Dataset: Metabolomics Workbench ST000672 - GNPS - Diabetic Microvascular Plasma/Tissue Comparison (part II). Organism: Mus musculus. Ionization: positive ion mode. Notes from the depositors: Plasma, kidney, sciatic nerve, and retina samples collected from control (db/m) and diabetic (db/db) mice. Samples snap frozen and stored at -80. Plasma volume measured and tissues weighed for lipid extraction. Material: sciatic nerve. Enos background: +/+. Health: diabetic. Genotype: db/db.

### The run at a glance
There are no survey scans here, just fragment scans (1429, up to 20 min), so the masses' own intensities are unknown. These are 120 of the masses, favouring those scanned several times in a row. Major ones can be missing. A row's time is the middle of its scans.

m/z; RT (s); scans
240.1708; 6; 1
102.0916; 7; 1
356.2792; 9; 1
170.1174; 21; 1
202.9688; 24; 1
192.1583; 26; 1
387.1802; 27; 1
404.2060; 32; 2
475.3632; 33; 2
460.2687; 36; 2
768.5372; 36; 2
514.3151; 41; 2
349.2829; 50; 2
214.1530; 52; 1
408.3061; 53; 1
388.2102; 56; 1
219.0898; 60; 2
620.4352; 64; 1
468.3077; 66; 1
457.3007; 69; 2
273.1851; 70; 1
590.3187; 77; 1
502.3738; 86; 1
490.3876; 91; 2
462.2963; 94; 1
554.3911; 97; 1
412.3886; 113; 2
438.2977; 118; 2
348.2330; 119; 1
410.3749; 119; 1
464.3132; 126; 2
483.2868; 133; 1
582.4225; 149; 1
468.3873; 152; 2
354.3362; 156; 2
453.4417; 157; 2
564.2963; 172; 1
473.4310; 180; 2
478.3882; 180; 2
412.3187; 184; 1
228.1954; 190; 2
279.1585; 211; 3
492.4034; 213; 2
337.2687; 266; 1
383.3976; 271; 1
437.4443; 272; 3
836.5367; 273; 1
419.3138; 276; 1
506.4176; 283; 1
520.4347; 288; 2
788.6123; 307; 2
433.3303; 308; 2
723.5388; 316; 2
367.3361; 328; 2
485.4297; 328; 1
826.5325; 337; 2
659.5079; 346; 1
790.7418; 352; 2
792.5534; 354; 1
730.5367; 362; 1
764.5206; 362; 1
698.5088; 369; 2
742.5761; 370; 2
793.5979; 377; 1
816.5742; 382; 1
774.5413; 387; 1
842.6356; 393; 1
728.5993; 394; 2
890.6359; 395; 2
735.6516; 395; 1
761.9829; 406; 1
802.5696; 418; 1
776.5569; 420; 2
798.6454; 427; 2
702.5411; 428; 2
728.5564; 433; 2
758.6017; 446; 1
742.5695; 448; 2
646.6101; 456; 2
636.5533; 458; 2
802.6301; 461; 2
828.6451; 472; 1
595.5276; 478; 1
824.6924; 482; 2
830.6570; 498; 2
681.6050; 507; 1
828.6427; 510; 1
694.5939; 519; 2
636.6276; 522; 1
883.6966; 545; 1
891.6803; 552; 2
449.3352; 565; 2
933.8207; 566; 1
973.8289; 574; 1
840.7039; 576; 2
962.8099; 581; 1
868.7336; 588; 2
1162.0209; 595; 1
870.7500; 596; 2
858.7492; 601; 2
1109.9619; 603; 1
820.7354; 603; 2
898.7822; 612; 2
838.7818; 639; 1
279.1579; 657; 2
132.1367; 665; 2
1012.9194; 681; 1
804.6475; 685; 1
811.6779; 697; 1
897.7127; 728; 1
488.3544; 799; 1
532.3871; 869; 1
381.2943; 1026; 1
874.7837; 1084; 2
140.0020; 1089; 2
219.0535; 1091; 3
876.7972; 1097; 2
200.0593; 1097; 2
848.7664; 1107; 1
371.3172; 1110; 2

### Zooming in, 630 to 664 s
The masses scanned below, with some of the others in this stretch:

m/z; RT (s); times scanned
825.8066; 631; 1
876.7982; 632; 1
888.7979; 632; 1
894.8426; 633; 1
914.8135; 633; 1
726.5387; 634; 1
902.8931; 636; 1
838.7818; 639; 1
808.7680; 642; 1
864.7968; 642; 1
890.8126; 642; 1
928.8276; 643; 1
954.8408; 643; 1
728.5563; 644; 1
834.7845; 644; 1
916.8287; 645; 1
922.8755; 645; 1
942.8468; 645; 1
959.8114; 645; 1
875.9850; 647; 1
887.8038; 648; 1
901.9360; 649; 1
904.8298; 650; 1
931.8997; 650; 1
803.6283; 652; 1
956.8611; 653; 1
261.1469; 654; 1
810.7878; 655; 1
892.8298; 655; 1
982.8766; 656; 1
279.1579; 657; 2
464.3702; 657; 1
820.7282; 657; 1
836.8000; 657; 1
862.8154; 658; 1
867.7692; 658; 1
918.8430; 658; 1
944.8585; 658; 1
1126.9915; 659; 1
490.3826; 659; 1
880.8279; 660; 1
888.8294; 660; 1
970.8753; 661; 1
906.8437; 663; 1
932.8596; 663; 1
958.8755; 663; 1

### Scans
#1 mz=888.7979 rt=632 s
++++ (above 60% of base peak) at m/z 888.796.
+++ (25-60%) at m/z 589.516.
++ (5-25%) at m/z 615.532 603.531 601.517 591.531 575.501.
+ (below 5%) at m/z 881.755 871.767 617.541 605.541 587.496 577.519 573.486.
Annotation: triacylglycerol; TG 53:3; C56H102O6; [M+NH4]+. Only the total of carbons and double bonds is known.
Fragment ions:
- 573.486 = C37H65O4+
- 575.501 = C37H67O4+
- 577.519 = C37H69O4+
- 589.516 = C38H69O4+
- 591.531 = C38H71O4+
- 601.517 = C39H69O4+
- 603.531 = C39H71O4+
- 615.532 = C40H71O4+
- 888.796 = precursor

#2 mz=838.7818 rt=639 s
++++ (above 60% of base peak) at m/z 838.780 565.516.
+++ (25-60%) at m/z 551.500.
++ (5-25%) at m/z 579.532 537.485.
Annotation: triacylglycerol; TG 49:0; C52H100O6; [M+NH4]+.
Fragment ions:
- 537.485 = C34H65O4+
- 551.500 = C35H67O4+
- 565.516 = C36H69O4+
- 579.532 = C37H71O4+
- 838.780 = precursor

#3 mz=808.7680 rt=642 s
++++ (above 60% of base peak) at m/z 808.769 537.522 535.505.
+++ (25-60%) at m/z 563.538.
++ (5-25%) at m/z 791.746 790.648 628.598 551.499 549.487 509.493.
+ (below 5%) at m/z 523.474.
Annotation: Likely formula C51H98O5 ([M+NH4]+, ion C51H102NO5+). Estimated probability 0.99. Class: Glycerolipids.
Fragment ions:
- 509.493 = C33H65O3+
- 523.474 = C33H63O4+
- 535.505 = C35H67O3+
- 537.522 = C35H69O3+
- 551.499 = C35H67O4+
- 563.538 = C37H71O3+
- 791.746 = C51H99O5+
- 808.769 = precursor

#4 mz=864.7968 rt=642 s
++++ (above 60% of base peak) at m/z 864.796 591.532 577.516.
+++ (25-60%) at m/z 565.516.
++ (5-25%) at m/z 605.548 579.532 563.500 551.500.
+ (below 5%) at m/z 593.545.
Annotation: triacylglycerol; TG 51:1; C54H102O6; [M+NH4]+. Sum composition; the individual chains are not resolved.
Fragment ions:
- 551.500 = C35H67O4+
- 563.500 = C36H67O4+
- 565.516 = C36H69O4+
- 577.516 = C37H69O4+
- 579.532 = C37H71O4+
- 591.532 = C38H71O4+
- 605.548 = C39H73O4+
- 864.796 = precursor

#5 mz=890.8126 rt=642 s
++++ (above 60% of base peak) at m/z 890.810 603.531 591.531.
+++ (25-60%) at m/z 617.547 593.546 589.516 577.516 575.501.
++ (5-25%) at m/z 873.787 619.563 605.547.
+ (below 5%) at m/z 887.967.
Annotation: Level 3: TG 53:2 | C56H104O6 | [M+NH4]+. Only the total of carbons and double bonds is known.
Fragment ions:
- 575.501 = C37H67O4+
- 577.516 = C37H69O4+
- 589.516 = C38H69O4+
- 591.531 = C38H71O4+
- 593.546 = C38H73O4+
- 603.531 = C39H71O4+
- 605.547 = C39H73O4+
- 617.547 = C40H73O4+
- 619.563 = C40H75O4+
- 873.787 = C56H105O6+
- 890.810 = precursor

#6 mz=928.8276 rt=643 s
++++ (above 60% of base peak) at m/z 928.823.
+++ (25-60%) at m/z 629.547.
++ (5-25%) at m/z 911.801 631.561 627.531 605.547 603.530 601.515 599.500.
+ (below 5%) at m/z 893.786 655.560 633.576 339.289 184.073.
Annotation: [M+NH4]+ of TG 56:4, C59H106O6 (rule-based lipid annotation).
Fragment ions:
- 339.289 = C21H39O3+
- 599.500 = C39H67O4+
- 601.515 = C39H69O4+
- 605.547 = C39H73O4+
- 627.531 = C41H71O4+
- 629.547 = C41H73O4+
- 631.561 = C41H75O4+
- 911.801 = C59H107O6+
- 928.823 = precursor

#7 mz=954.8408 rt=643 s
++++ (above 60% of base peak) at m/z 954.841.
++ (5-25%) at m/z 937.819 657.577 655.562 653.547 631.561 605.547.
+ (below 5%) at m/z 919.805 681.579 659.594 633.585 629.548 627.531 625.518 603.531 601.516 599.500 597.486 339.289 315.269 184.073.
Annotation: triacylglycerol; TG 58:5; C61H108O6; [M+NH4]+.
Fragment ions:
- 315.269 = C22H35O+
- 339.289 = C21H39O3+
- 597.486 = C39H65O4+
- 599.500 = C39H67O4+
- 601.516 = C39H69O4+
- 603.531 = C39H71O4+
- 605.547 = C39H73O4+
- 625.518 = C41H69O4+
- 627.531 = C41H71O4+
- 629.548 = C41H73O4+
- 631.561 = C41H75O4+
- 653.547 = C43H73O4+
- 655.562 = C43H75O4+
- 657.577 = C43H77O4+
- 659.594 = C43H79O4+
- 681.579 = C45H77O4+
- 919.805 = C61H107O5+
- 937.819 = C61H109O6+
- 954.841 = precursor

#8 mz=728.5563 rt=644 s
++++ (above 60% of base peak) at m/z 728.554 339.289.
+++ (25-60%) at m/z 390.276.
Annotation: Likely formula C41H78NO7P ([M+H]+, ion C41H79NO7P+). Estimated probability 1.00. Class: Glycerophospholipids.
Fragment ions:
- 339.289 = C21H39O3+
- 390.276 = C20H41NO4P+
- 728.554 = precursor

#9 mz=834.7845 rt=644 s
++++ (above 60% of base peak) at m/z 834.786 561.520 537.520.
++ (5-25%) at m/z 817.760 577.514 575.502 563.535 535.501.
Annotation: [M+NH4]+ of TG O-50:2, C53H100O5; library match, given at the level the spectrum supports. Sum composition; the individual chains are not resolved. (ether triacylglycerol).
Fragment ions:
- 537.520 = C35H69O3+
- 834.786 = precursor

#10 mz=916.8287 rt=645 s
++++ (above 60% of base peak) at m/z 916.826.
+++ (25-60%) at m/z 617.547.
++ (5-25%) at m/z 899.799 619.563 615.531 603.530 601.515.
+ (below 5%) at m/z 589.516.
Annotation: Lipid: TG 55:3 (C58H106O6, [M+NH4]+).
Fragment ions:
- 589.516 = C38H69O4+
- 601.515 = C39H69O4+
- 603.530 = C39H71O4+
- 615.531 = C40H71O4+
- 617.547 = C40H73O4+
- 619.563 = C40H75O4+
- 916.826 = precursor

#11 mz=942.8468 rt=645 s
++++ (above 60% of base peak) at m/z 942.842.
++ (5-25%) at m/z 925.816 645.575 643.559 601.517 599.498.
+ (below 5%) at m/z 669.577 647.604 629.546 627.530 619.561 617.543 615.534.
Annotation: Level 3: TG 57:4 | C60H108O6 | [M+NH4]+. Sum composition; the individual chains are not resolved.
Fragment ions:
- 601.517 = C39H69O4+
- 615.534 = C40H71O4+
- 619.561 = C40H75O4+
- 627.530 = C41H71O4+
- 629.546 = C41H73O4+
- 669.577 = C44H77O4+
- 925.816 = C60H109O6+
- 942.842 = precursor

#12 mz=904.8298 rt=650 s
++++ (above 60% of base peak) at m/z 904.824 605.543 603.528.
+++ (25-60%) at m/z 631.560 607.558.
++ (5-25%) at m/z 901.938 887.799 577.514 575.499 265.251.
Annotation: triacylglycerol; TG 54:2; C57H106O6; [M+NH4]+.
Fragment ions:
- 265.251 = C18H33O+
- 904.824 = precursor

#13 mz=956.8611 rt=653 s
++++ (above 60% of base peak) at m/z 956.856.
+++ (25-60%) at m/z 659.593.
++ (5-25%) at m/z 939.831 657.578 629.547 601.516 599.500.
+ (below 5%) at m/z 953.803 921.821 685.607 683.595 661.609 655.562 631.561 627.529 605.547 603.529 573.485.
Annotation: Lipid: TG 58:4 (C61H110O6, [M+NH4]+). Sum composition; the individual chains are not resolved.
Fragment ions:
- 573.485 = C37H65O4+
- 599.500 = C39H67O4+
- 601.516 = C39H69O4+
- 605.547 = C39H73O4+
- 629.547 = C41H73O4+
- 655.562 = C43H75O4+
- 657.578 = C43H77O4+
- 659.593 = C43H79O4+
- 661.609 = C43H81O4+
- 683.595 = C45H79O4+
- 921.821 = C61H109O5+
- 939.831 = C61H111O6+
- 956.856 = precursor

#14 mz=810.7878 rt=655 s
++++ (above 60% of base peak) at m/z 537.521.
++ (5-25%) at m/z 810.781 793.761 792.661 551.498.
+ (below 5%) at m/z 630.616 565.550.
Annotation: Tentative composition C51H104NO5+.
Fragment ions:
- 537.521 = C35H69O3+
- 793.761 = C51H101O5+
- 810.781 = precursor

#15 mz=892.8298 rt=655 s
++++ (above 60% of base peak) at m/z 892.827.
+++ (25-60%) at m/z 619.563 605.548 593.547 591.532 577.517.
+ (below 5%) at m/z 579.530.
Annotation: Lipid: TG 53:1 (C56H106O6, [M+NH4]+). Only the total of carbons and double bonds is known.
Fragment ions:
- 577.517 = C37H69O4+
- 591.532 = C38H71O4+
- 593.547 = C38H73O4+
- 605.548 = C39H73O4+
- 619.563 = C40H75O4+
- 892.827 = precursor

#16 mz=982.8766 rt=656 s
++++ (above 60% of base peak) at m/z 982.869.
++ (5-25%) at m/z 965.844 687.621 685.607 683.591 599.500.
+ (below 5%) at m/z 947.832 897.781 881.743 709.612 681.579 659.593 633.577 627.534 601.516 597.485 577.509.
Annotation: Formula only (level 4): ion C63H116NO6+; adduct uncertain.
Fragment ions:
- 597.485 = C39H65O4+
- 599.500 = C39H67O4+
- 601.516 = C39H69O4+
- 627.534 = C41H71O4+
- 659.593 = C43H79O4+
- 681.579 = C45H77O4+
- 687.621 = C44H81NO4+•
- 709.612 = C47H81O4+
- 982.869 = precursor

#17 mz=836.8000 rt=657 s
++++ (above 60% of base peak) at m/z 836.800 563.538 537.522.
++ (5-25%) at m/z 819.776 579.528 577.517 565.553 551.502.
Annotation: Tentative composition C53H106NO5+.
Fragment ions:
- 537.522 = C35H69O3+
- 551.502 = C35H67O4+
- 563.538 = C37H71O3+
- 565.553 = C37H73O3+
- 819.776 = C53H103O5+
- 836.800 = precursor

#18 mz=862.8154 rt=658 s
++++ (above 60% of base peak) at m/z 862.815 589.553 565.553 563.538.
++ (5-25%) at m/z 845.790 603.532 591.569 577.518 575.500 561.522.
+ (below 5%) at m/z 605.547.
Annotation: Tentative: TG O-52:2 (C55H104O5, [M+NH4]+). Sum composition; the individual chains are not resolved. (ether triacylglycerol).
Fragment ions:
- 561.522 = C37H69O3+
- 563.538 = C37H71O3+
- 577.518 = C37H69O4+
- 589.553 = C39H73O3+
- 591.569 = C39H75O3+
- 862.815 = precursor

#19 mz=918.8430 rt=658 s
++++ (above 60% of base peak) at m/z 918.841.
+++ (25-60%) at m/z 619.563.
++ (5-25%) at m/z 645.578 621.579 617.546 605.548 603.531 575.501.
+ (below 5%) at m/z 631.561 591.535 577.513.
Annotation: Lipid: TG 55:2 (C58H108O6, [M+NH4]+).
Fragment ions:
- 575.501 = C37H67O4+
- 591.535 = C38H71O4+
- 603.531 = C39H71O4+
- 605.548 = C39H73O4+
- 617.546 = C40H73O4+
- 619.563 = C40H75O4+
- 621.579 = C40H77O4+
- 631.561 = C41H75O4+
- 645.578 = C42H77O4+
- 918.841 = precursor

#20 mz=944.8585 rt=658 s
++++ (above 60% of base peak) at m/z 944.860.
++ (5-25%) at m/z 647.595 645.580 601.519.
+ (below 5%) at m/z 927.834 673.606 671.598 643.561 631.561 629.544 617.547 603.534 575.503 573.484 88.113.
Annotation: triacylglycerol; TG 57:3; C60H110O6; [M+NH4]+.
Fragment ions:
- 88.113 = C5H14N+
- 573.484 = C37H65O4+
- 575.503 = C37H67O4+
- 601.519 = C39H69O4+
- 603.534 = C39H71O4+
- 617.547 = C40H73O4+
- 645.580 = C42H77O4+
- 647.595 = C42H79O4+
- 671.598 = C44H79O4+
- 927.834 = C60H111O6+
- 944.860 = precursor

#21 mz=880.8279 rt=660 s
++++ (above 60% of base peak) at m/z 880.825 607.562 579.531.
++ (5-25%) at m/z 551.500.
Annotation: Level 3: TG 52:0 | C55H106O6 | [M+NH4]+.
Fragment ions:
- 551.500 = C35H67O4+
- 579.531 = C37H71O4+
- 607.562 = C39H75O4+
- 880.825 = precursor

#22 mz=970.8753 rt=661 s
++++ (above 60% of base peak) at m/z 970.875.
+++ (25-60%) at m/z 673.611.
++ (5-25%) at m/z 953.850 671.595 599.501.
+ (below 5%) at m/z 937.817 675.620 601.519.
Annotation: Lipid: TG 59:4 (C62H112O6, [M+NH4]+).
Fragment ions:
- 599.501 = C39H67O4+
- 601.519 = C39H69O4+
- 671.595 = C44H79O4+
- 673.611 = C44H81O4+
- 675.620 = C43H81NO4+•
- 953.850 = C62H113O6+
- 970.875 = precursor

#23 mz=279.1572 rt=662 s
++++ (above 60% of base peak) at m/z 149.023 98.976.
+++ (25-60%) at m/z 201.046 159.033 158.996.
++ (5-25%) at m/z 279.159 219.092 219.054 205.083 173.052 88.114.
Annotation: Reads as calcium adduct ion (CaC10H27N2O4+). Estimated probability 0.73.

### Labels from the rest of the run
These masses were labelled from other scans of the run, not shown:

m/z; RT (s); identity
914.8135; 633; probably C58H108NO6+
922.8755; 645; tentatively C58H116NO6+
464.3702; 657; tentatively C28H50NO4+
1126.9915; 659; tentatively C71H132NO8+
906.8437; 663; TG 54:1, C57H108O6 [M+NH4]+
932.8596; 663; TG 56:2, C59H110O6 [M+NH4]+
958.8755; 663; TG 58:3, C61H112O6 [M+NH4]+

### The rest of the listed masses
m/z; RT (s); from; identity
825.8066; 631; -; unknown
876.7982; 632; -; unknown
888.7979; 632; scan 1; TG 53:3, C56H102O6 [M+NH4]+
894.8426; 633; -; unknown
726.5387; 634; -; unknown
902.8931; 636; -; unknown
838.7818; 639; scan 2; TG 49:0, C52H100O6 [M+NH4]+
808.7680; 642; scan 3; probably C51H98O5 [M+NH4]+
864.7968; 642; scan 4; TG 51:1, C54H102O6 [M+NH4]+
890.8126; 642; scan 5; TG 53:2, C56H104O6 [M+NH4]+
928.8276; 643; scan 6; TG 56:4, C59H106O6 [M+NH4]+
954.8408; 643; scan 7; TG 58:5, C61H108O6 [M+NH4]+
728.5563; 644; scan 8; probably C41H78NO7P [M+H]+
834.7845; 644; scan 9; putatively TG O-50:2, C53H100O5 [M+NH4]+
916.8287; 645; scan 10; TG 55:3, C58H106O6 [M+NH4]+
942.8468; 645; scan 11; TG 57:4, C60H108O6 [M+NH4]+
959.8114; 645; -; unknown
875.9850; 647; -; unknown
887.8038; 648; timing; probably [M+H]+ of the molecule that gives 904.8298 (TG 54:2)
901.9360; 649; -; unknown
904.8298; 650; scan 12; TG 54:2, C57H106O6 [M+NH4]+
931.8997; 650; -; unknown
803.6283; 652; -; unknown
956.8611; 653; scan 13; TG 58:4, C61H110O6 [M+NH4]+
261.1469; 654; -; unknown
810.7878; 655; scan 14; tentatively C51H104NO5+
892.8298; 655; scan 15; TG 53:1, C56H106O6 [M+NH4]+
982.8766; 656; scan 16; C63H116NO6+
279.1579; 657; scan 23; probably a calcium adduct ion
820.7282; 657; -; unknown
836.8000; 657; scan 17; tentatively C53H106NO5+
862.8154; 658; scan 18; tentatively TG O-52:2 or an isomer, C55H104O5 [M+NH4]+
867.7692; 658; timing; probably [M+Na]+ of the molecule that gives 862.8154 (tentatively TG O-52:2 or an isomer)
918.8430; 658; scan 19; TG 55:2, C58H108O6 [M+NH4]+
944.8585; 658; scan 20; TG 57:3, C60H110O6 [M+NH4]+
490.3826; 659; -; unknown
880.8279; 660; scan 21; TG 52:0, C55H106O6 [M+NH4]+
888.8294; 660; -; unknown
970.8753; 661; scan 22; TG 59:4, C62H112O6 [M+NH4]+

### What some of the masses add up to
- At 650 s, 2 masses probably come from one molecule, TG 54:2 (C57H106O6): 904.8298 [M+NH4]+ and 887.8038 [M+H]+.
- At 658 s, 2 masses probably come from one molecule, tentatively TG O-52:2 or an isomer (C55H104O5): 862.8154 [M+NH4]+ and 867.7692 [M+Na]+.